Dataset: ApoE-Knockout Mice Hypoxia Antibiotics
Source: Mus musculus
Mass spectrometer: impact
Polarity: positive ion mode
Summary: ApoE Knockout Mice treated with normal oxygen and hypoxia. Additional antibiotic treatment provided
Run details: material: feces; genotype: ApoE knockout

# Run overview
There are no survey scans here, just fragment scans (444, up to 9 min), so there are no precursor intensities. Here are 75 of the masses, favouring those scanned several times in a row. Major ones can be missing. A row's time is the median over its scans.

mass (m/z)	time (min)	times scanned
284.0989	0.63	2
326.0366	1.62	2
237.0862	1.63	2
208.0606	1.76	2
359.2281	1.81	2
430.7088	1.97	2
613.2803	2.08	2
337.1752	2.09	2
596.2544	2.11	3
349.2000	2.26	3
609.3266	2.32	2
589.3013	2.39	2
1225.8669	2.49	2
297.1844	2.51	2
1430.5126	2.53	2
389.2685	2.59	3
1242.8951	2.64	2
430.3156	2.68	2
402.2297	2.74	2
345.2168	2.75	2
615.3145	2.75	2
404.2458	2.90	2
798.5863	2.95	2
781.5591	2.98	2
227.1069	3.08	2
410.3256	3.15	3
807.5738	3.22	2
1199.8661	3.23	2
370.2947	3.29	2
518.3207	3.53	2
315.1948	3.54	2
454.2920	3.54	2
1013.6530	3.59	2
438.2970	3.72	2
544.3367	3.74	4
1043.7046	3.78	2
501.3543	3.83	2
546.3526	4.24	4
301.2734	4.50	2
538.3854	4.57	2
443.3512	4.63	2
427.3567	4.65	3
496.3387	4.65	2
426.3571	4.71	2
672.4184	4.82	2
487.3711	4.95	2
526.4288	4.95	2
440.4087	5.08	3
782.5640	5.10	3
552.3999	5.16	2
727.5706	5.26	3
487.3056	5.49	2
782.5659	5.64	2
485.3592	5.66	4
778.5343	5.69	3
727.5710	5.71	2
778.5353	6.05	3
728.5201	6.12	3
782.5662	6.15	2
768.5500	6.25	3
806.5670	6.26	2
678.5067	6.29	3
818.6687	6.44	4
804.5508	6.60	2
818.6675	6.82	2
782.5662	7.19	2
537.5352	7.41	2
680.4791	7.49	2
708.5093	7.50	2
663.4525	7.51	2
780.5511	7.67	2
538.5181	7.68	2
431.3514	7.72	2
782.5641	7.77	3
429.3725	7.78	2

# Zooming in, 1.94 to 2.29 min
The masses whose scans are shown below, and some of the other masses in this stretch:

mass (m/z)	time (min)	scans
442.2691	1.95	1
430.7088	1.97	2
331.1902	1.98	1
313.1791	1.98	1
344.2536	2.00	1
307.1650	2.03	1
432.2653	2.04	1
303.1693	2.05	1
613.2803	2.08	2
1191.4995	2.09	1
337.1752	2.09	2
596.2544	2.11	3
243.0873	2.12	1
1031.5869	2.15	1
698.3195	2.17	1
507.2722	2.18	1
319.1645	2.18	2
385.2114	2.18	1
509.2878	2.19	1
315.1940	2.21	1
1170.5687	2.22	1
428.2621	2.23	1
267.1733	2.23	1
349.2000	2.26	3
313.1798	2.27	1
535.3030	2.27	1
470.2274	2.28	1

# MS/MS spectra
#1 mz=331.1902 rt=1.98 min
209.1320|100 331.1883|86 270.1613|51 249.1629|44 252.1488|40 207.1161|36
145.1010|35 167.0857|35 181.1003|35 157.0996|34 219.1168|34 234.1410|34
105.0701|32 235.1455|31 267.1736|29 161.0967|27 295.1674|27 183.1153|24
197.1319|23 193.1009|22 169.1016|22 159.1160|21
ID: Fragments with one fitting formula: 169.1016 C13H13+, 145.1010 C11H13+, 105.0701 C8H9+. No formula scored well. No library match. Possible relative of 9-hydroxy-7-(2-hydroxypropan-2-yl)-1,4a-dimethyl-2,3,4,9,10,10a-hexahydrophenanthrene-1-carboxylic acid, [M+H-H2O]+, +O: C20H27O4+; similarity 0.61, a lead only.

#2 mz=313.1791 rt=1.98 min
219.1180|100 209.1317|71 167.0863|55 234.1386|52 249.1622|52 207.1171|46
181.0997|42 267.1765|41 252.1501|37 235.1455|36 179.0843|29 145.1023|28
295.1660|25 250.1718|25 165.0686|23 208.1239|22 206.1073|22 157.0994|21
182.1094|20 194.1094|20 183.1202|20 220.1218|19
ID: Composition C20H25O3+; not identified further. A better scan would help confirm this.

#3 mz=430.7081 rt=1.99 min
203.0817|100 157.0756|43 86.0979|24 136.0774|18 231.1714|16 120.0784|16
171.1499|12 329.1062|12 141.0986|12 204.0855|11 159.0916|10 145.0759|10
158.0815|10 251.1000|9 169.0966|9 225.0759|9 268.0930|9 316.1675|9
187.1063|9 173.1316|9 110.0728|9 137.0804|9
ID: Fragments with one fitting formula: 173.1316 C13H17+, 171.1499 C9H19N2O+, 159.0916 C10H11N2+, 157.0756 C10H9N2+, 145.0759 C9H9N2+. No formula scored well. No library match.

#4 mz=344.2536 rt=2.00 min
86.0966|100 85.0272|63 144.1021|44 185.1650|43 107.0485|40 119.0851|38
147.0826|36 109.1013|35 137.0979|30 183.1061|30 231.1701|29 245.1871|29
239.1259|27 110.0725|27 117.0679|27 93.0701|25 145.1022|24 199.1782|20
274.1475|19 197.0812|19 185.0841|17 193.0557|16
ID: Composition C17H34N3O4+; not identified further. A better scan would help confirm this. Confidence 0.91.
Structure candidates for C17H33N3O4 [M+H]+, most likely first:
12% Leu-Val-Ile, CCC(C)C(NC(=O)C(NC(=O)C(N)CC(C)C)C(C)C)C(=O)O
7% Leu-Val-Leu, CC(C)CC(N)C(=O)NC(C(=O)NC(CC(C)C)C(=O)O)C(C)C
6% Ile-Ile-Val, CCC(C)C(N)C(=O)NC(C(=O)NC(C(=O)O)C(C)C)C(C)CC
6% Ile-Val-Leu, CCC(C)C(N)C(=O)NC(C(=O)NC(CC(C)C)C(=O)O)C(C)C
3% Leu-Ile-Val, CCC(C)C(NC(=O)C(N)CC(C)C)C(=O)NC(C(=O)O)C(C)C
66% other
Peak assignments:
245.1871 C12H25N2O3+ (loss of C5H9NO)
231.1701 C11H23N2O3+
185.1650 C10H21N2O+
185.0841 C12H11NO+•
145.1022 C11H13+
144.1021 C7H14NO2+
119.0851 C9H11+
109.1013 C8H13+
107.0485 C7H7O+
93.0701 C7H9+
86.0966 C5H12N+

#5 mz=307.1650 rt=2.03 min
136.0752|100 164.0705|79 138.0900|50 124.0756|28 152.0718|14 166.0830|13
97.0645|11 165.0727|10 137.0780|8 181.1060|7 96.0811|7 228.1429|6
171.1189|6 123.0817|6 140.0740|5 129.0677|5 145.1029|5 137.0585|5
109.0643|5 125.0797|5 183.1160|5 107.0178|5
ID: Best ion formula, uncertain: C16H23N2O4+. A better scan would help confirm this. Confidence 0.73.
Peak assignments:
183.1160 C14H15+
164.0705 C9H10NO2+
136.0752 C8H10NO+
124.0756 C7H10NO+
109.0643 C7H9O+
97.0645 C6H9O+
96.0811 C6H10N+

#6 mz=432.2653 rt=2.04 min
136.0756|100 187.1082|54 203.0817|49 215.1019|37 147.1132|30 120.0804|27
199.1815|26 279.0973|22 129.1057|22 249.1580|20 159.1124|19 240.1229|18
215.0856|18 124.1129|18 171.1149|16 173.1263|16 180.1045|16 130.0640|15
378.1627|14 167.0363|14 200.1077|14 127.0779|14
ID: Fragments with one fitting formula: 124.1129 C8H14N+, 120.0804 C8H10N+. Possible markers: 120.0804 (phenylalanine immonium). No formula scored well. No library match.

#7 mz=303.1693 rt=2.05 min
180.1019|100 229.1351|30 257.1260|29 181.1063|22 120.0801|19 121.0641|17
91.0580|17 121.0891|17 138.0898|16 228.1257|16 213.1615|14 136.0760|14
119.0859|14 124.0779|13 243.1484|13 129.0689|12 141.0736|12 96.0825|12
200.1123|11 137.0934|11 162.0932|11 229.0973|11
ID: C17H23N2O3+; most likely C17H22N2O3 as [M+H]+. No structure assigned. Confidence 0.84.
Peak assignments:
243.1484 C15H19N2O+ (loss of C2H4O2)
229.0973 C13H13N2O2+ (loss of C4H10O)
228.1257 C14H16N2O+•
180.1019 C10H14NO2+
136.0760 C8H10NO+
129.0689 C10H9+
121.0891 C8H11N+•
121.0641 C8H9O+
120.0801 C8H10N+
119.0859 C9H11+

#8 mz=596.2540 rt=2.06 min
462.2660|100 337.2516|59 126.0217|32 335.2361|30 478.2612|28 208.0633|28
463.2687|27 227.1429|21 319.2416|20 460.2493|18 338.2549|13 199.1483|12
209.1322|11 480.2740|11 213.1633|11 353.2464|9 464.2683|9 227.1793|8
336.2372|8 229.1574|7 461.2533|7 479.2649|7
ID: [M+H]+ of C26H45NO10S2; a weak lead is 3-Sulfocholyltaurine, CC(CCC(=O)NCCS(=O)(=O)O)C1CCC2C3C(O)CC4CC(OS(=O)(=O)O)CCC4(C)C3CC(O)C12C or something close to it. Confidence 0.52. Likely class: Steroids and steroid derivatives.
Structure candidates for C26H45NO10S2 [M+H]+, most likely first:
40% 3-Sulfocholyltaurine, CC(CCC(=O)NCCS(=O)(=O)O)C1CCC2C3C(O)CC4CC(OS(=O)(=O)O)CCC4(C)C3CC(O)C12C
13% CC(CCC(=O)NCCS(=O)(=O)O)C1CCC2C3C(OS(=O)(=O)O)CC4CC(O)CCC4(C)C3CC(O)C12C
6% CC(CCC(=O)NCCS(=O)(=O)O)C1CCC2C3C(OS(=O)(=O)O)C(O)C4CC(O)CCC4(C)C3CCC12C
41% other
Peak assignments:
460.2493 C23H40O7S+•
353.2464 C24H33O2+
337.2516 C24H33O+
335.2361 C24H31O+
319.2416 C24H31+
227.1793 C17H23+
227.1429 C16H19O+
213.1633 C16H21+
209.1322 C16H17+
208.0633 C7H14NO4S+
199.1483 C15H19+
126.0217 C2H8NO3S+

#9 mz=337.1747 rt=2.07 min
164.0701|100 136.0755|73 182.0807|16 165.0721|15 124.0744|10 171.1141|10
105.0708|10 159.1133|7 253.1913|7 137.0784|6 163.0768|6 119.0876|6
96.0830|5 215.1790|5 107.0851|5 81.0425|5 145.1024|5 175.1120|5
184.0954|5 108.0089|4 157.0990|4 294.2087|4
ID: Best ion formula, uncertain: C17H25N2O5+. Confidence 0.54.
Peak assignments:
253.1913 C14H25N2O2+ (loss of C3O3)
215.1790 C16H23+
182.0807 C9H12NO3+
175.1120 C12H15O+
164.0701 C9H10NO2+
159.1133 C7H15N2O2+
136.0755 C8H10NO+
107.0851 C8H11+
105.0708 C8H9+

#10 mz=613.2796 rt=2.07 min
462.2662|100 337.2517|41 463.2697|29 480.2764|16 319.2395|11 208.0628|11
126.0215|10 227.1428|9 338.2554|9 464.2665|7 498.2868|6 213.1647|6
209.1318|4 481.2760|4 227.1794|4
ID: Appears at about the same time as scan 8, and together they fit one molecule, C26H45NO10S2, as [M+H]+ there and [M+NH4]+ here. [M+NH4]+ of C26H45NO10S2; a weak lead is 3-Sulfocholyltaurine, CC(CCC(=O)NCCS(=O)(=O)O)C1CCC2C3C(O)CC4CC(OS(=O)(=O)O)CCC4(C)C3CC(O)C12C or something close to it. Confidence 0.52. Likely class: Steroids and steroid derivatives.
Structure candidates for C26H45NO10S2 [M+NH4]+, most likely first:
28% 3-Sulfocholyltaurine, CC(CCC(=O)NCCS(=O)(=O)O)C1CCC2C3C(O)CC4CC(OS(=O)(=O)O)CCC4(C)C3CC(O)C12C
14% CC(CCC(=O)NCCS(=O)(=O)O)C1CCC2C3C(OS(=O)(=O)O)CC4CC(O)CCC4(C)C3CC(O)C12C
3% CC(CCC(=O)NCCS(=O)(=O)O)C1CCC2C3C(O)CC4CC(O)CCC4(C)C3CC(OS(=O)(=O)O)C12C (in silico)
55% other
Peak assignments:
319.2395 C19H31N2O2+
227.1428 C16H19O+
213.1647 C16H21+
126.0215 C2H8NO3S+

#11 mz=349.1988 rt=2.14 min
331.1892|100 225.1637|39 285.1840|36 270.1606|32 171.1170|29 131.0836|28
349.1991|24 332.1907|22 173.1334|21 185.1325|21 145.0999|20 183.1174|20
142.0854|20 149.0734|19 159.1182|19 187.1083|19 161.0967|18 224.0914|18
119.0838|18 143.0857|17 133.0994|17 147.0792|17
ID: Best ion formula, uncertain: C20H29O5+.

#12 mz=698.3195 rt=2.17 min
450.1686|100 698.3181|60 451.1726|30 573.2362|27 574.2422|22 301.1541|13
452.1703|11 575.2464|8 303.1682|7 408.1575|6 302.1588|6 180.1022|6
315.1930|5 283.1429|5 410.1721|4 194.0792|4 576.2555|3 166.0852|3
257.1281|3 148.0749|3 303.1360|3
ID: C35H48N5O8S+; most likely C35H47N5O8S as [M+H]+. No structure assigned. Confidence 0.72.
Structure candidates for C35H47N5O8S [M+H]+, most likely first:
15% C=CC1=C(C)C(Cc2[nH]c(Cc3[nH]c(CC4NC(=O)C(CC)=C4C)c(C)c3CCC(=O)O)c(CCC(=O)NCCS(=O)(=O)O)c2C)NC1=O (in silico)
85% other
Peak assignments:
574.2422 C33H36NO8+
573.2362 C28H37N4O7S+
450.1686 C21H28N3O6S+
315.1930 C15H27N2O5+
180.1022 C10H14NO2+

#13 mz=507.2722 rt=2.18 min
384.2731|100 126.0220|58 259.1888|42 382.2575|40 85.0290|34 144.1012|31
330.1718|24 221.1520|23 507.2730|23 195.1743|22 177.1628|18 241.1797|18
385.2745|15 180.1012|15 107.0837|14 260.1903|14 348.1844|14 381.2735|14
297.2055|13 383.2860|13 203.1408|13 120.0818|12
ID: C23H43N2O8S+; most likely C23H42N2O8S as [M+H]+. No structure assigned. A better scan would help confirm this. Confidence 0.72.
Peak assignments:
507.2730 C23H43N2O8S+ (precursor)
384.2731 C21H38NO5+
382.2575 C21H36NO5+
381.2735 C21H37N2O4+
348.1844 C16H30NO5S+
330.1718 C16H28NO4S+
297.2055 C17H29O4+
241.1797 C14H25O3+
195.1743 C13H23O+
180.1012 C10H14NO2+
144.1012 C7H14NO2+
126.0220 C2H8NO3S+
85.0290 C4H5O2+

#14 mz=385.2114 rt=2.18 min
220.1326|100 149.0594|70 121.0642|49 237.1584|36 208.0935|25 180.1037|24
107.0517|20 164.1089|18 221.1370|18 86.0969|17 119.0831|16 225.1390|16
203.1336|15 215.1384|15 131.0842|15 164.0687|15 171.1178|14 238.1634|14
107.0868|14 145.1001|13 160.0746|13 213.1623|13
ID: Best ion formula, uncertain: C22H29N2O4+.

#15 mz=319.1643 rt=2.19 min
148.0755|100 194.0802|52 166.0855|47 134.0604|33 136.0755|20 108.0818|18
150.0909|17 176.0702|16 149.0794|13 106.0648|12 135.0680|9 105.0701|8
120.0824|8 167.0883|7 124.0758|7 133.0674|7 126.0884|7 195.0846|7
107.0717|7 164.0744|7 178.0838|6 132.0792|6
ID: C17H23N2O4+; most likely C17H22N2O4 as [M+H]+. No structure assigned. Confidence 0.84.
Peak assignments:
194.0802 C10H12NO3+
176.0702 C10H10NO2+
166.0855 C9H12NO2+
150.0909 C9H12NO+
148.0755 C9H10NO+
136.0755 C8H10NO+
134.0604 C8H8NO+
124.0758 C7H10NO+
108.0818 C7H10N+
106.0648 C7H8N+
105.0701 C8H9+

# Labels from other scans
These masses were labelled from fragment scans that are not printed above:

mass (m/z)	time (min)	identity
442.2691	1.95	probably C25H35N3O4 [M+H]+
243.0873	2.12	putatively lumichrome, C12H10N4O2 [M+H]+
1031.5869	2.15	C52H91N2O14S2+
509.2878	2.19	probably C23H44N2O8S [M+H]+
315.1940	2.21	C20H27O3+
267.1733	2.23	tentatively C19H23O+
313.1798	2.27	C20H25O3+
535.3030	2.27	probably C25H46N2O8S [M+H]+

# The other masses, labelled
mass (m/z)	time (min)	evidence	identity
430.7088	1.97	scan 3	unknown
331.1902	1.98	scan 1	unknown
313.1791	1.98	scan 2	probably C20H25O3+
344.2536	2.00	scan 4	probably C17H34N3O4+
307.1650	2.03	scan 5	tentatively C16H23N2O4+
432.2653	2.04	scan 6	unknown
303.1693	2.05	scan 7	probably C17H22N2O3 [M+H]+
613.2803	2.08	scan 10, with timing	probably [M+NH4]+ of the molecule that gives 596.2544 (tentatively 3-Sulfocholyltaurine or an isomer)
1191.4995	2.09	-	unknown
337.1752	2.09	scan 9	tentatively C17H25N2O5+
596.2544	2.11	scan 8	tentatively 3-Sulfocholyltaurine or an isomer, C26H45NO10S2 [M+H]+
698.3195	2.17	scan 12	probably C35H47N5O8S [M+H]+
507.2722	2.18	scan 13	probably C23H42N2O8S [M+H]+
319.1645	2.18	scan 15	probably C17H22N2O4 [M+H]+
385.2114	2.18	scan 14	tentatively C22H29N2O4+
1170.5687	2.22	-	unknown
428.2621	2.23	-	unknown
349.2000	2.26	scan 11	tentatively C20H29O5+
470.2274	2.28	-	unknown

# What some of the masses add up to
- At 2.11 min, 2 masses probably come from one molecule, tentatively 3-Sulfocholyltaurine or an isomer (C26H45NO10S2): 596.2544 [M+H]+ and 613.2803 [M+NH4]+.